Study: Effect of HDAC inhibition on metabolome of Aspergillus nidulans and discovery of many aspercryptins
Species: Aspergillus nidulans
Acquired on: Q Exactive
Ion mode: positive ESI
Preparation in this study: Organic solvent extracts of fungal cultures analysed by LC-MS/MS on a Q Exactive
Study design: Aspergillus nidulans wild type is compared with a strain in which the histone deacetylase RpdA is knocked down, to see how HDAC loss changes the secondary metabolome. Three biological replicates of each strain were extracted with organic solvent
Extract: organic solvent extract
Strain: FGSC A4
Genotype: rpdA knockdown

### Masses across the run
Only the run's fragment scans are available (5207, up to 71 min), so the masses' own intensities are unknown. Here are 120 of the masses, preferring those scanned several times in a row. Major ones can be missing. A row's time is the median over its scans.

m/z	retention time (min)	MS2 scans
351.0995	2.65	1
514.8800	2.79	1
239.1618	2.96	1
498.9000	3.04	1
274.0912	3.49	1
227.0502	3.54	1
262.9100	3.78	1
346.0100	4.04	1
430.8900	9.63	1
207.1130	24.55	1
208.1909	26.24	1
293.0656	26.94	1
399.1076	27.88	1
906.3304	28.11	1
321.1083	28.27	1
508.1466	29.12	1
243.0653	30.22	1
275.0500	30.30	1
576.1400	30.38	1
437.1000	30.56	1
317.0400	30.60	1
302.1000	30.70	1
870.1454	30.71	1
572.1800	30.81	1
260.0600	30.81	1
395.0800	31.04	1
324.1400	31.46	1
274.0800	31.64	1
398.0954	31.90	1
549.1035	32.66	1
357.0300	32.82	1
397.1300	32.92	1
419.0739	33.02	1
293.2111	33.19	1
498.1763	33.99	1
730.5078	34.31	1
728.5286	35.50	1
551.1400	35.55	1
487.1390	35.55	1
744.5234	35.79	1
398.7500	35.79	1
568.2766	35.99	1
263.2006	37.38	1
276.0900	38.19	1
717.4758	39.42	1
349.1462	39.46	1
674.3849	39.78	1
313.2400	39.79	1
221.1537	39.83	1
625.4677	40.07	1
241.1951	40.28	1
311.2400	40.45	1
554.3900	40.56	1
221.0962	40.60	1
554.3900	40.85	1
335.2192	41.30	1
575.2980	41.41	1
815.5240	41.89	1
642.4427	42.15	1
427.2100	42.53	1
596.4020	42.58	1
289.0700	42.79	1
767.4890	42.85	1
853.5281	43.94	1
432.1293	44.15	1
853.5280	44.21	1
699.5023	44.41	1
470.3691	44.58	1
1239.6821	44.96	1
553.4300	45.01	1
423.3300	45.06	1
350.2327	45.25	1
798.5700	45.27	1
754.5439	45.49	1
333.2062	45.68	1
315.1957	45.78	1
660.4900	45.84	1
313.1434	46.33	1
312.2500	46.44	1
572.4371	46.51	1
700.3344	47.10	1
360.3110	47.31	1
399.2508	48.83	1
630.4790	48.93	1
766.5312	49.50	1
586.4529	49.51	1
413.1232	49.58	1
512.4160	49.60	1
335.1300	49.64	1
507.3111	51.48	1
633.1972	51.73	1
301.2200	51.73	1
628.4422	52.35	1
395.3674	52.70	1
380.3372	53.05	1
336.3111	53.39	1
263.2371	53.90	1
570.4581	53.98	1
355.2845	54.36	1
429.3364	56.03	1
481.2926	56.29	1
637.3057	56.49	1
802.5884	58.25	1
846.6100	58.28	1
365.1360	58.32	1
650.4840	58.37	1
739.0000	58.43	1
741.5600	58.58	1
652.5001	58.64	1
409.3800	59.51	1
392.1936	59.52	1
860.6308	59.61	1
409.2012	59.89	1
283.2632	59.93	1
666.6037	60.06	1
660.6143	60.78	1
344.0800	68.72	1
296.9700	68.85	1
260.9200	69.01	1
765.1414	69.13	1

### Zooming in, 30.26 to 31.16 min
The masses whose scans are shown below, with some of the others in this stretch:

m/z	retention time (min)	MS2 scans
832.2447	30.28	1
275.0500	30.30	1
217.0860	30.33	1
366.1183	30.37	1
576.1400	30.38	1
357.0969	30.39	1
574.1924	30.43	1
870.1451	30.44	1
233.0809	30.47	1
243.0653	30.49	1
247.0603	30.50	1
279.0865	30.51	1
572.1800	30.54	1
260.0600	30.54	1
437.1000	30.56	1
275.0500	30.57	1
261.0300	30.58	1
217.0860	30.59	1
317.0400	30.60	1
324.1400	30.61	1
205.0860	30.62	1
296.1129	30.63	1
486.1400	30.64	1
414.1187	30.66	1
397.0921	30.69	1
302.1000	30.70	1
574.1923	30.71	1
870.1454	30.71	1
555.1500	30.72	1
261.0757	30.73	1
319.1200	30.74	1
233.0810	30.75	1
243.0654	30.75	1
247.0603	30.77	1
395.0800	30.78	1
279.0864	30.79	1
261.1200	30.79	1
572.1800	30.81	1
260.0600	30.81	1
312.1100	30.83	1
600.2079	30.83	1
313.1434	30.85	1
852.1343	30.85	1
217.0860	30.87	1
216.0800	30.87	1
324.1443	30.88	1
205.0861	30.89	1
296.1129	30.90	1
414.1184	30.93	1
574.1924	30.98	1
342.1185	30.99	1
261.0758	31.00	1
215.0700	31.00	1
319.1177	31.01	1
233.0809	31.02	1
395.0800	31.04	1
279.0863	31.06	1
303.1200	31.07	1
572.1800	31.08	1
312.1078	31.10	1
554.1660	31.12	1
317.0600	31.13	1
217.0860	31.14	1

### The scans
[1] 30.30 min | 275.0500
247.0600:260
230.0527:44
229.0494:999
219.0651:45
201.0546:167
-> Reads as metal adduct ion. Estimated probability 0.54.

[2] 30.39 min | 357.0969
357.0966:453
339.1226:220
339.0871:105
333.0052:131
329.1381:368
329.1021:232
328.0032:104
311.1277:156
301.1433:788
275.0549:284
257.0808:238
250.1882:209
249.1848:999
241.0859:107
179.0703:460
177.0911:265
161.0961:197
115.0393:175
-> Ion C19H17O7+, likely [M+H]+ of C19H16O7; structure open. Some main peaks are unassigned, so the spectrum may be mixed.

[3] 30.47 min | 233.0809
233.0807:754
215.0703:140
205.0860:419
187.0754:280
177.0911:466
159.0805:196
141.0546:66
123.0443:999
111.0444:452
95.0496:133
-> Ion formula C13H13O4+; adduct and structure open. Estimated probability 0.99.
Peak formulas, by exact mass: m/z 95.0496 C6H7O+ | m/z 111.0444 C6H7O2+ | m/z 123.0443 C7H7O2+ | m/z 141.0546 C7H9O3+ (C6H4O lost) | m/z 159.0805 C11H11O+ (C2H2O3 lost) | m/z 177.0911 C11H13O2+ (C2O2 lost) | m/z 187.0754 C12H11O2+ (CH2O2 lost) | m/z 205.0860 C12H13O3+ (CO lost) | m/z 215.0703 C13H11O3+ (H2O lost) | m/z 233.0807 precursor

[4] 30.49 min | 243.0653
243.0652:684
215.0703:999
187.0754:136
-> Ion C14H11O4+, likely [M+H]+ of C14H10O4; structure open. Estimated probability 0.83.
Peak formulas, by exact mass: m/z 187.0754 C12H11O2+ (C2O2 lost) | m/z 215.0703 C13H11O3+ (CO lost) | m/z 243.0652 precursor
Ranked candidates for C14H10O4 [M+H]+: Moracin M, Oc1cc(O)cc(-c2cc3ccc(O)cc3o2)c1 38% | piceatannolquinone, O=C1C=CC(C=Cc2cc(O)cc(O)c2)=CC1=O 10% | other 52%

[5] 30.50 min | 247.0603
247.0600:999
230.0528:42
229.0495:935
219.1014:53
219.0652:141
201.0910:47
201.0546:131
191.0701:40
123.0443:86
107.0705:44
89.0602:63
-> Ion C13H11O5+, likely [M+H]+ of C13H10O5; structure open. Estimated probability 0.95.
Peak formulas, by exact mass: m/z 123.0443 C7H7O2+ | m/z 191.0701 C11H11O3+ (C2O2 lost) | m/z 201.0546 C12H9O3+ (CH2O2 lost) | m/z 219.0652 C12H11O4+ (CO lost) | m/z 229.0495 C13H9O4+ (H2O lost) | m/z 247.0600 precursor

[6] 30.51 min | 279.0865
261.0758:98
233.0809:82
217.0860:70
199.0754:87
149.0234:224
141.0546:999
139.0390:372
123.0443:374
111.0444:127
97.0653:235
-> Ion C14H15O6+, likely [M+H]+ of C14H14O6; structure open. Estimated probability 0.91.
Peak formulas, by exact mass: m/z 97.0653 C6H9O+ | m/z 111.0444 C6H7O2+ | m/z 123.0443 C7H7O2+ | m/z 139.0390 C7H7O3+ | m/z 141.0546 C7H9O3+ | m/z 149.0234 C8H5O3+ | m/z 199.0754 C13H11O2+ (CH4O4 lost) | m/z 217.0860 C13H13O3+ (CH2O3 lost) | m/z 233.0809 C13H13O4+ (CH2O2 lost) | m/z 261.0758 C14H13O5+ (H2O lost)

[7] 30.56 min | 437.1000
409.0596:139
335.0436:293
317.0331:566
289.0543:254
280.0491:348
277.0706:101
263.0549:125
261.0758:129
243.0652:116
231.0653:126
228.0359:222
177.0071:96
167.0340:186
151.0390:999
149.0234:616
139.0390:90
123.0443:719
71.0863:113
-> Ion formula probably C22H22KO7+. Estimated probability 0.58.
Peak formulas, by exact mass: m/z 71.0863 C5H11+ | m/z 123.0443 C7H7O2+ | m/z 139.0390 C7H7O3+ | m/z 149.0234 C8H5O3+ | m/z 151.0390 C8H7O3+ | m/z 167.0340 C8H7O4+ | m/z 231.0653 C13H11O4+ | m/z 243.0652 C14H11O4+ | m/z 261.0758 C14H13O5+ | m/z 280.0491 C15H13KO3+•

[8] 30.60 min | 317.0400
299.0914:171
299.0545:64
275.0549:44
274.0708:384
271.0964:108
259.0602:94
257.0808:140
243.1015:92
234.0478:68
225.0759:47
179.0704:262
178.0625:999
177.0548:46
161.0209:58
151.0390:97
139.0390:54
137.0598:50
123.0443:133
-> Probably not a sample metabolite as such: calcium adduct ion, CaC14H15NO3S+. Estimated probability 0.56.

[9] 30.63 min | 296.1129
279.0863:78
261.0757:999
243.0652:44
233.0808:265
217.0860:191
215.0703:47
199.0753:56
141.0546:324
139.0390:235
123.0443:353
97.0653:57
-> Ion formula C14H18NO6+; adduct and structure open. Estimated probability 1.00.
Peak formulas, by exact mass: m/z 97.0653 C6H9O+ | m/z 123.0443 C7H7O2+ | m/z 139.0390 C7H7O3+ | m/z 141.0546 C7H9O3+ | m/z 199.0753 C13H11O2+ | m/z 215.0703 C13H11O3+ | m/z 217.0860 C13H13O3+ (CH5NO3 lost) | m/z 233.0808 C13H13O4+ (CH5NO2 lost) | m/z 243.0652 C14H11O4+ (2 H2O + NH3 lost) | m/z 261.0757 C14H13O5+ (H2O + NH3 lost) | m/z 279.0863 C14H15O6+ (NH3 lost)

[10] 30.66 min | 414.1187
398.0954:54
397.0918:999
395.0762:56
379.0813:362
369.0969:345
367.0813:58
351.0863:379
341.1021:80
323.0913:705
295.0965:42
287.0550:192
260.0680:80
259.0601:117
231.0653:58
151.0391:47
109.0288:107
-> Ion C21H20NO8+, likely [M+NH4]+ of C21H16O8; structure open. Estimated probability 0.95.
Peak formulas, by exact mass: m/z 109.0288 C6H5O2+ | m/z 151.0391 C8H7O3+ | m/z 231.0653 C13H11O4+ | m/z 259.0601 C14H11O5+ | m/z 287.0550 C15H11O6+ | m/z 295.0965 C18H15O4+ | m/z 323.0913 C19H15O5+ (C2H5NO3 lost) | m/z 341.1021 C19H17O6+ (C2H3NO2 lost) | m/z 351.0863 C20H15O6+ (CH5NO2 lost) | m/z 367.0813 C20H15O7+ (CH5NO lost) | m/z 369.0969 C20H17O7+ (CH3NO lost) | m/z 379.0813 C21H15O7+ (H2O + NH3 lost) | m/z 397.0918 C21H17O8+ (NH3 lost)
Ranked candidates for C21H16O8 [M+NH4]+: CC1=CC(=O)C2(O)C(=O)C3=C(O)C(=O)C4=C(Oc5cc(C)cc(O)c5O4)C3(C)C12 23% | CC1=CC(=O)C2(O)C(=O)C3=C(O)C(=O)C4=C(Oc5c(O)cc(C)cc5O4)C3(C)C12 16% | other 61%

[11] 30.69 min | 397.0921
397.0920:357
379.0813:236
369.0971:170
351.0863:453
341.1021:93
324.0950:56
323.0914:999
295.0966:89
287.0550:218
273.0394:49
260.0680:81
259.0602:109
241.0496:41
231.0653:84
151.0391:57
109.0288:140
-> Ion formula C21H17O8+; adduct and structure open. Estimated probability 0.99.
Peak formulas, by exact mass: m/z 109.0288 C6H5O2+ | m/z 151.0391 C8H7O3+ | m/z 231.0653 C13H11O4+ | m/z 241.0496 C14H9O4+ | m/z 259.0602 C14H11O5+ | m/z 273.0394 C14H9O6+ | m/z 287.0550 C15H11O6+ | m/z 295.0966 C18H15O4+ | m/z 323.0914 C19H15O5+ (C2H2O3 lost) | m/z 341.1021 C19H17O6+ (C2O2 lost) | m/z 351.0863 C20H15O6+ (CH2O2 lost) | m/z 369.0971 C20H17O7+ (CO lost) | m/z 379.0813 C21H15O7+ (H2O lost) | m/z 397.0920 precursor

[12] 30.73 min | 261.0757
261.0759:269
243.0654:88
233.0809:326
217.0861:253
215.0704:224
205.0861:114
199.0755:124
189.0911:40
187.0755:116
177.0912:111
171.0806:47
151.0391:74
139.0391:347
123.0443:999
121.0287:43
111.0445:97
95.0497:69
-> Ion formula C14H13O5+; adduct and structure open. Estimated probability 0.99.
Peak formulas, by exact mass: m/z 95.0497 C6H7O+ | m/z 111.0445 C6H7O2+ | m/z 121.0287 C7H5O2+ | m/z 123.0443 C7H7O2+ | m/z 139.0391 C7H7O3+ | m/z 151.0391 C8H7O3+ | m/z 171.0806 C12H11O+ (C2H2O4 lost) | m/z 177.0912 C11H13O2+ (C3O3 lost) | m/z 187.0755 C12H11O2+ (C2H2O3 lost) | m/z 189.0911 C12H13O2+ (C2O3 lost) | m/z 199.0755 C13H11O2+ (CH2O3 lost) | m/z 205.0861 C12H13O3+ (C2O2 lost) | m/z 215.0704 C13H11O3+ (CH2O2 lost) | m/z 217.0861 C13H13O3+ (CO2 lost) | m/z 233.0809 C13H13O4+ (CO lost) | m/z 243.0654 C14H11O4+ (H2O lost) | m/z 261.0759 precursor

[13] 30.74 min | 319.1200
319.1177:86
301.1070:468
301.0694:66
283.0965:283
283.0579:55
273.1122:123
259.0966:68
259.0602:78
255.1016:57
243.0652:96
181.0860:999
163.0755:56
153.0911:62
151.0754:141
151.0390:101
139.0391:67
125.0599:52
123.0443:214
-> Ion C17H19O6+, likely [M+H]+ of C17H18O6; structure open. Estimated probability 0.97.
Peak formulas, by exact mass: m/z 123.0443 C7H7O2+ | m/z 125.0599 C7H9O2+ | m/z 139.0391 C7H7O3+ | m/z 151.0390 C8H7O3+ | m/z 151.0754 C9H11O2+ | m/z 153.0911 C9H13O2+ | m/z 163.0755 C10H11O2+ | m/z 181.0860 C10H13O3+ | m/z 243.0652 C14H11O4+ (C3H8O2 lost) | m/z 255.1016 C16H15O3+ (CH2O2 + H2O lost) | m/z 259.0602 C14H11O5+ (C3H8O lost) | m/z 259.0966 C15H15O4+ (C2H4O2 lost) | m/z 273.1122 C16H17O4+ (CH2O2 lost) | m/z 283.0965 C17H15O4+ (2 H2O lost) | m/z 301.1070 C17H17O5+ (H2O lost) | m/z 319.1177 precursor
Ranked candidates for C17H18O6 [M+H]+: Versispiroketal A, CC1=CC(=O)C2(O)CC(C)(O)C1C21Oc2cc(C)cc(O)c2O1 41% | other 59%

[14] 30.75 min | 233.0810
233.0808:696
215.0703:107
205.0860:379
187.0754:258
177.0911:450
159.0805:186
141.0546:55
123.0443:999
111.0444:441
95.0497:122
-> Ion formula C13H13O4+; adduct and structure open. Estimated probability 0.99.
Peak formulas, by exact mass: m/z 95.0497 C6H7O+ | m/z 111.0444 C6H7O2+ | m/z 123.0443 C7H7O2+ | m/z 141.0546 C7H9O3+ (C6H4O lost) | m/z 159.0805 C11H11O+ (C2H2O3 lost) | m/z 177.0911 C11H13O2+ (C2O2 lost) | m/z 187.0754 C12H11O2+ (CH2O2 lost) | m/z 205.0860 C12H13O3+ (CO lost) | m/z 215.0703 C13H11O3+ (H2O lost) | m/z 233.0808 precursor

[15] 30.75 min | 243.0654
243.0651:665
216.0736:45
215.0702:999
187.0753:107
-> Ion formula C14H11O4+; adduct and structure open. Estimated probability 0.99.
Peak formulas, by exact mass: m/z 187.0753 C12H11O2+ (C2O2 lost) | m/z 215.0702 C13H11O3+ (CO lost) | m/z 243.0651 precursor

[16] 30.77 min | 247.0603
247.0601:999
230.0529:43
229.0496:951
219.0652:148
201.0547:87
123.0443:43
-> Ion formula C13H11O5+; adduct and structure open. Estimated probability 1.00.
Peak formulas, by exact mass: m/z 123.0443 C7H7O2+ | m/z 201.0547 C12H9O3+ (CH2O2 lost) | m/z 219.0652 C12H11O4+ (CO lost) | m/z 229.0496 C13H9O4+ (H2O lost) | m/z 247.0601 precursor

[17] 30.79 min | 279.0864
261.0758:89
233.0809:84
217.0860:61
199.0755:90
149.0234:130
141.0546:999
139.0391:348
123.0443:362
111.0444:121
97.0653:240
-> Ion C14H15O6+, likely [M+H]+ of C14H14O6; structure open. Estimated probability 0.91.
Peak formulas, by exact mass: m/z 97.0653 C6H9O+ | m/z 111.0444 C6H7O2+ | m/z 123.0443 C7H7O2+ | m/z 139.0391 C7H7O3+ | m/z 141.0546 C7H9O3+ | m/z 149.0234 C8H5O3+ | m/z 199.0755 C13H11O2+ (CH4O4 lost) | m/z 217.0860 C13H13O3+ (CH2O3 lost) | m/z 233.0809 C13H13O4+ (CH2O2 lost) | m/z 261.0758 C14H13O5+ (H2O lost)

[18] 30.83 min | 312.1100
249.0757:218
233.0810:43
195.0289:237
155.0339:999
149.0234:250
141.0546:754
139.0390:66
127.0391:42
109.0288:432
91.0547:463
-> Ion C14H18NO7+, likely [M+NH4]+ of C14H14O7; structure open. Estimated probability 0.99.
Peak formulas, by exact mass: m/z 91.0547 C7H7+ | m/z 109.0288 C6H5O2+ | m/z 127.0391 C6H7O3+ | m/z 139.0390 C7H7O3+ | m/z 141.0546 C7H9O3+ | m/z 149.0234 C8H5O3+ | m/z 155.0339 C7H7O4+ | m/z 195.0289 C9H7O5+ | m/z 233.0810 C13H13O4+ (CH5NO3 lost) | m/z 249.0757 C13H13O5+ (CH5NO2 lost)

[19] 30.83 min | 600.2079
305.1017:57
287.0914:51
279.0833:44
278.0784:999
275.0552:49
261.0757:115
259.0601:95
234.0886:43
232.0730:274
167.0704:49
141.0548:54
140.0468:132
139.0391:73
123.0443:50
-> Candidate ion formulas, none certain: C30H34NO12+, score 0.63; C23H39NO15P+, score 0.09. Assuming C30H34NO12+: assigned product ions: 305.1017 C16H17O6+, 287.0914 C16H15O5+, 275.0552 C14H11O6+, 261.0757 C14H13O5+, 259.0601 C14H11O5+, 167.0704 C9H11O3+, 141.0548 C7H9O3+, 139.0391 C7H7O3+, 123.0443 C7H7O2+. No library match.

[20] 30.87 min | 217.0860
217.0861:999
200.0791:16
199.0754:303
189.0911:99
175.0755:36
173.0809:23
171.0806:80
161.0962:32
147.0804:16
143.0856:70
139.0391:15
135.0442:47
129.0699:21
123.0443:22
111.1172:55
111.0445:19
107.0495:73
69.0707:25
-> Ion formula C13H13O3+; adduct and structure open. Estimated probability 1.00.
Peak formulas, by exact mass: m/z 69.0707 C5H9+ | m/z 107.0495 C7H7O+ | m/z 111.0445 C6H7O2+ | m/z 123.0443 C7H7O2+ (C6H6O lost) | m/z 129.0699 C10H9+ (C3H4O3 lost) | m/z 135.0442 C8H7O2+ (C5H6O lost) | m/z 139.0391 C7H7O3+ (C6H6 lost) | m/z 143.0856 C11H11+ (C2H2O3 lost) | m/z 147.0804 C10H11O+ (C3H2O2 lost) | m/z 161.0962 C11H13O+ (C2O2 lost) | m/z 171.0806 C12H11O+ (CH2O2 lost) | m/z 175.0755 C11H11O2+ (C2H2O lost) | m/z 189.0911 C12H13O2+ (CO lost) | m/z 199.0754 C13H11O2+ (H2O lost) | m/z 217.0861 precursor

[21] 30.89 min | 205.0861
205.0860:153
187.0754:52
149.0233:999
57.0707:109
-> Ion formula C12H13O3+; adduct and structure open. Estimated probability 1.00.
Peak formulas, by exact mass: m/z 57.0707 C4H9+ | m/z 149.0233 C8H5O3+ (C4H8 lost) | m/z 187.0754 C12H11O2+ (H2O lost) | m/z 205.0860 precursor

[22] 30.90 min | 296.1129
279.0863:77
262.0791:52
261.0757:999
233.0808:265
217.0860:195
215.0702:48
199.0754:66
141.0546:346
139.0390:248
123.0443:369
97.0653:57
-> Ion formula C14H18NO6+; adduct and structure open. Estimated probability 1.00.
Peak formulas, by exact mass: m/z 97.0653 C6H9O+ | m/z 123.0443 C7H7O2+ | m/z 139.0390 C7H7O3+ | m/z 141.0546 C7H9O3+ | m/z 199.0754 C13H11O2+ | m/z 215.0702 C13H11O3+ | m/z 217.0860 C13H13O3+ (CH5NO3 lost) | m/z 233.0808 C13H13O4+ (CH5NO2 lost) | m/z 261.0757 C14H13O5+ (H2O + NH3 lost) | m/z 279.0863 C14H15O6+ (NH3 lost)

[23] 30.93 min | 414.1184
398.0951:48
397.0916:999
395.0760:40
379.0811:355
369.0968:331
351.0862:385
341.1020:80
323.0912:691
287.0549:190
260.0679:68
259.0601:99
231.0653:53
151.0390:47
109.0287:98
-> Ion C21H20NO8+, likely [M+NH4]+ of C21H16O8; structure open. Estimated probability 0.95.
Peak formulas, by exact mass: m/z 109.0287 C6H5O2+ | m/z 151.0390 C8H7O3+ | m/z 231.0653 C13H11O4+ | m/z 259.0601 C14H11O5+ | m/z 287.0549 C15H11O6+ | m/z 323.0912 C19H15O5+ (C2H5NO3 lost) | m/z 341.1020 C19H17O6+ (C2H3NO2 lost) | m/z 351.0862 C20H15O6+ (CH5NO2 lost) | m/z 369.0968 C20H17O7+ (CH3NO lost) | m/z 379.0811 C21H15O7+ (H2O + NH3 lost) | m/z 397.0916 C21H17O8+ (NH3 lost)
Ranked candidates for C21H16O8 [M+NH4]+: CC1=CC(=O)C2(O)C(=O)C3=C(O)C(=O)C4=C(Oc5cc(C)cc(O)c5O4)C3(C)C12 23% | CC1=CC(=O)C2(O)C(=O)C3=C(O)C(=O)C4=C(Oc5c(O)cc(C)cc5O4)C3(C)C12 16% | other 61%

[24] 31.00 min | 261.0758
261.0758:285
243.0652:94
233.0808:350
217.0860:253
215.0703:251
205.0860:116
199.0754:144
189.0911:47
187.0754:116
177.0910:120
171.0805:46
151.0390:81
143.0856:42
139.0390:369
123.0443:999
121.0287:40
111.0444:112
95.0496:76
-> Ion formula C14H13O5+; adduct and structure open. Estimated probability 0.99.
Peak formulas, by exact mass: m/z 95.0496 C6H7O+ | m/z 111.0444 C6H7O2+ | m/z 121.0287 C7H5O2+ | m/z 123.0443 C7H7O2+ | m/z 139.0390 C7H7O3+ | m/z 143.0856 C11H11+ | m/z 151.0390 C8H7O3+ | m/z 171.0805 C12H11O+ (C2H2O4 lost) | m/z 177.0910 C11H13O2+ (C3O3 lost) | m/z 187.0754 C12H11O2+ (C2H2O3 lost) | m/z 189.0911 C12H13O2+ (C2O3 lost) | m/z 199.0754 C13H11O2+ (CH2O3 lost) | m/z 205.0860 C12H13O3+ (C2O2 lost) | m/z 215.0703 C13H11O3+ (CH2O2 lost) | m/z 217.0860 C13H13O3+ (CO2 lost) | m/z 233.0808 C13H13O4+ (CO lost) | m/z 243.0652 C14H11O4+ (H2O lost) | m/z 261.0758 precursor

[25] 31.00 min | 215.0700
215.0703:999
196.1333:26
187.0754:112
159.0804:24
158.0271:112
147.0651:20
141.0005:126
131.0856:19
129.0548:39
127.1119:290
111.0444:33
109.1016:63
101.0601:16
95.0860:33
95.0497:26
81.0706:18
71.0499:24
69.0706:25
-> Ion formula C13H11O3+; adduct and structure open. This ion alone may not settle the call.

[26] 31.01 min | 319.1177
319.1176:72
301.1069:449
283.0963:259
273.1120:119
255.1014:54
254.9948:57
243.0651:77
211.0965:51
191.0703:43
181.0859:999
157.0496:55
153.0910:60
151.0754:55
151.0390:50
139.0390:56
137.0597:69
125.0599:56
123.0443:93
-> Ion C17H19O6+, likely [M+H]+ of C17H18O6; structure open. Estimated probability 0.97.
Peak formulas, by exact mass: m/z 123.0443 C7H7O2+ | m/z 125.0599 C7H9O2+ | m/z 137.0597 C8H9O2+ | m/z 139.0390 C7H7O3+ | m/z 151.0390 C8H7O3+ | m/z 151.0754 C9H11O2+ | m/z 153.0910 C9H13O2+ | m/z 157.0496 C7H9O4+ | m/z 181.0859 C10H13O3+ | m/z 191.0703 C11H11O3+ | m/z 211.0965 C11H15O4+ | m/z 243.0651 C14H11O4+ (C3H8O2 lost) | m/z 255.1014 C16H15O3+ (CH2O2 + H2O lost) | m/z 273.1120 C16H17O4+ (CH2O2 lost) | m/z 283.0963 C17H15O4+ (2 H2O lost) | m/z 301.1069 C17H17O5+ (H2O lost) | m/z 319.1176 precursor
Ranked candidates for C17H18O6 [M+H]+: Versispiroketal A, CC1=CC(=O)C2(O)CC(C)(O)C1C21Oc2cc(C)cc(O)c2O1 41% | other 59%

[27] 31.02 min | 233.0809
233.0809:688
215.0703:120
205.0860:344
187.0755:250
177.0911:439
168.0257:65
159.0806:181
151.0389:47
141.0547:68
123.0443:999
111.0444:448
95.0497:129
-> Ion formula C13H13O4+; adduct and structure open. Estimated probability 0.99.
Peak formulas, by exact mass: m/z 95.0497 C6H7O+ | m/z 111.0444 C6H7O2+ | m/z 123.0443 C7H7O2+ | m/z 141.0547 C7H9O3+ (C6H4O lost) | m/z 151.0389 C8H7O3+ (C5H6O lost) | m/z 159.0806 C11H11O+ (C2H2O3 lost) | m/z 177.0911 C11H13O2+ (C2O2 lost) | m/z 187.0755 C12H11O2+ (CH2O2 lost) | m/z 205.0860 C12H13O3+ (CO lost) | m/z 215.0703 C13H11O3+ (H2O lost) | m/z 233.0809 precursor

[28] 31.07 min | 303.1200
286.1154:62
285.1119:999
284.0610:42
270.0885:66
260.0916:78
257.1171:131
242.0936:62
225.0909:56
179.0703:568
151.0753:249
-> Candidate ion formulas, none certain: C15H20NaO5+, score 0.28. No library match.

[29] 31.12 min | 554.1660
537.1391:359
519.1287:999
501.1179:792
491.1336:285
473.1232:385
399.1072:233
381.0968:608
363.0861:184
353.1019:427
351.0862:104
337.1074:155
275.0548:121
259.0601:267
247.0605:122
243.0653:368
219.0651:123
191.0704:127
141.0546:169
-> Ion C28H28NO11+, likely [M+NH4]+ of C28H24O11; structure open. Estimated probability 0.97.
Peak formulas, by exact mass: m/z 141.0546 C7H9O3+ | m/z 191.0704 C11H11O3+ | m/z 219.0651 C12H11O4+ | m/z 243.0653 C14H11O4+ | m/z 247.0605 C13H11O5+ | m/z 259.0601 C14H11O5+ | m/z 275.0548 C14H11O6+ | m/z 337.1074 C20H17O5+ | m/z 351.0862 C20H15O6+ | m/z 353.1019 C20H17O6+ | m/z 363.0861 C21H15O6+ | m/z 381.0968 C21H17O7+ | m/z 399.1072 C21H19O8+ | m/z 473.1232 C27H21O8+ | m/z 491.1336 C27H23O9+ (CH5NO2 lost) | m/z 501.1179 C28H21O9+ (2 H2O + NH3 lost) | m/z 519.1287 C28H23O10+ (H2O + NH3 lost) | m/z 537.1391 C28H25O11+ (NH3 lost)

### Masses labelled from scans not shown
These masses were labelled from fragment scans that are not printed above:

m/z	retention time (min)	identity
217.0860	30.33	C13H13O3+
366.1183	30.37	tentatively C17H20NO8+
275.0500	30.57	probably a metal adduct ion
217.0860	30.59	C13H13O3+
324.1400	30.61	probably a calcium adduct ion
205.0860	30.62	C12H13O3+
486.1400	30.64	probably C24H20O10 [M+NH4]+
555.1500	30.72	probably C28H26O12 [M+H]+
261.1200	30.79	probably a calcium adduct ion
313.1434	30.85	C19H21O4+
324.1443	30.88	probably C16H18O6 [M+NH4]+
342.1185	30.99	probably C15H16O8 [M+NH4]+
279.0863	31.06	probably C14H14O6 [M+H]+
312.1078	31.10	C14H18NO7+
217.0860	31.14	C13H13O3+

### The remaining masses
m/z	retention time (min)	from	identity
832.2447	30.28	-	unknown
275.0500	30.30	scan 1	probably a metal adduct ion
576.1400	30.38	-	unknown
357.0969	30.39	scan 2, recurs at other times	probably C19H16O7 [M+H]+ (the spectrum may be mixed) (perhaps background, or a peak's tail)
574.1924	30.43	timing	probably [2M+NH4]+ of the molecule that gives 279.0865 (C14H14O6)
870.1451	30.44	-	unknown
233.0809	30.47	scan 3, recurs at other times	C13H13O4+ (perhaps background, or a peak's tail)
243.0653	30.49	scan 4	probably C14H10O4 [M+H]+
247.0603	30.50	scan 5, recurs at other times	probably C13H10O5 [M+H]+ (perhaps background, or a peak's tail)
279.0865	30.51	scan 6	probably C14H14O6 [M+H]+
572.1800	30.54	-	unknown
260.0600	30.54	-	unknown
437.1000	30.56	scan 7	tentatively C22H22KO7+
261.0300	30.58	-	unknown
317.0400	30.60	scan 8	probably a calcium adduct ion
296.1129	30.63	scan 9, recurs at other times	C14H18NO6+ (perhaps background, or a peak's tail)
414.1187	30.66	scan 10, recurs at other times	probably C21H16O8 [M+NH4]+ (perhaps background, or a peak's tail)
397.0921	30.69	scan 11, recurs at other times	C21H17O8+ (perhaps background, or a peak's tail)
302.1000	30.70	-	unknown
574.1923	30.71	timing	probably [2M+NH4]+ of the molecule that gives 279.0864 (C14H14O6)
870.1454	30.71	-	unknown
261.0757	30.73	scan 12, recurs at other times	C14H13O5+ (perhaps background, or a peak's tail)
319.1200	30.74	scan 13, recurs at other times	probably C17H18O6 [M+H]+ (perhaps background, or a peak's tail)
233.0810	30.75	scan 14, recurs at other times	C13H13O4+ (perhaps background, or a peak's tail)
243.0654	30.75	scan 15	C14H11O4+
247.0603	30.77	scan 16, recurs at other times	C13H11O5+ (perhaps background, or a peak's tail)
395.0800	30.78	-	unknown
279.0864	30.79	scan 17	probably C14H14O6 [M+H]+
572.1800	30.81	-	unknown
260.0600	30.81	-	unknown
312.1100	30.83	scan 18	probably C14H14O7 [M+NH4]+
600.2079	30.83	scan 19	unknown
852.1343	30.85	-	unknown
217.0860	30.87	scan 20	C13H13O3+
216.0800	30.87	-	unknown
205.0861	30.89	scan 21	C12H13O3+
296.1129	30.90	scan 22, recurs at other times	C14H18NO6+ (perhaps background, or a peak's tail)
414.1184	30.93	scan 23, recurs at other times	probably C21H16O8 [M+NH4]+ (perhaps background, or a peak's tail)
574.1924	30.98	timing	probably [2M+NH4]+ of the molecule that gives 279.0863 (C14H14O6)
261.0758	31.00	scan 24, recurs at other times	C14H13O5+ (perhaps background, or a peak's tail)
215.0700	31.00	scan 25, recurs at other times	probably C13H11O3+ (perhaps background, or a peak's tail)
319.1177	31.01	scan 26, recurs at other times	probably C17H18O6 [M+H]+ (perhaps background, or a peak's tail)
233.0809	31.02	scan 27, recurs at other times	C13H13O4+ (perhaps background, or a peak's tail)
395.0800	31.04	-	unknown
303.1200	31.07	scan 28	unknown
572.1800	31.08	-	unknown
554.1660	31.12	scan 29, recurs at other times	probably C28H24O11 [M+NH4]+ (perhaps background, or a peak's tail)
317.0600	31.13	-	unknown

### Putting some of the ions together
- At 30.51 min, 2 masses probably come from one molecule, C14H14O6: 279.0865 [M+H]+ and 574.1924 [2M+NH4]+.
- At 30.79 min, 2 masses probably come from one molecule, C14H14O6: 279.0864 [M+H]+ and 574.1923 [2M+NH4]+.
- At 31.06 min, 2 masses probably come from one molecule, C14H14O6: 279.0863 [M+H]+ and 574.1924 [2M+NH4]+.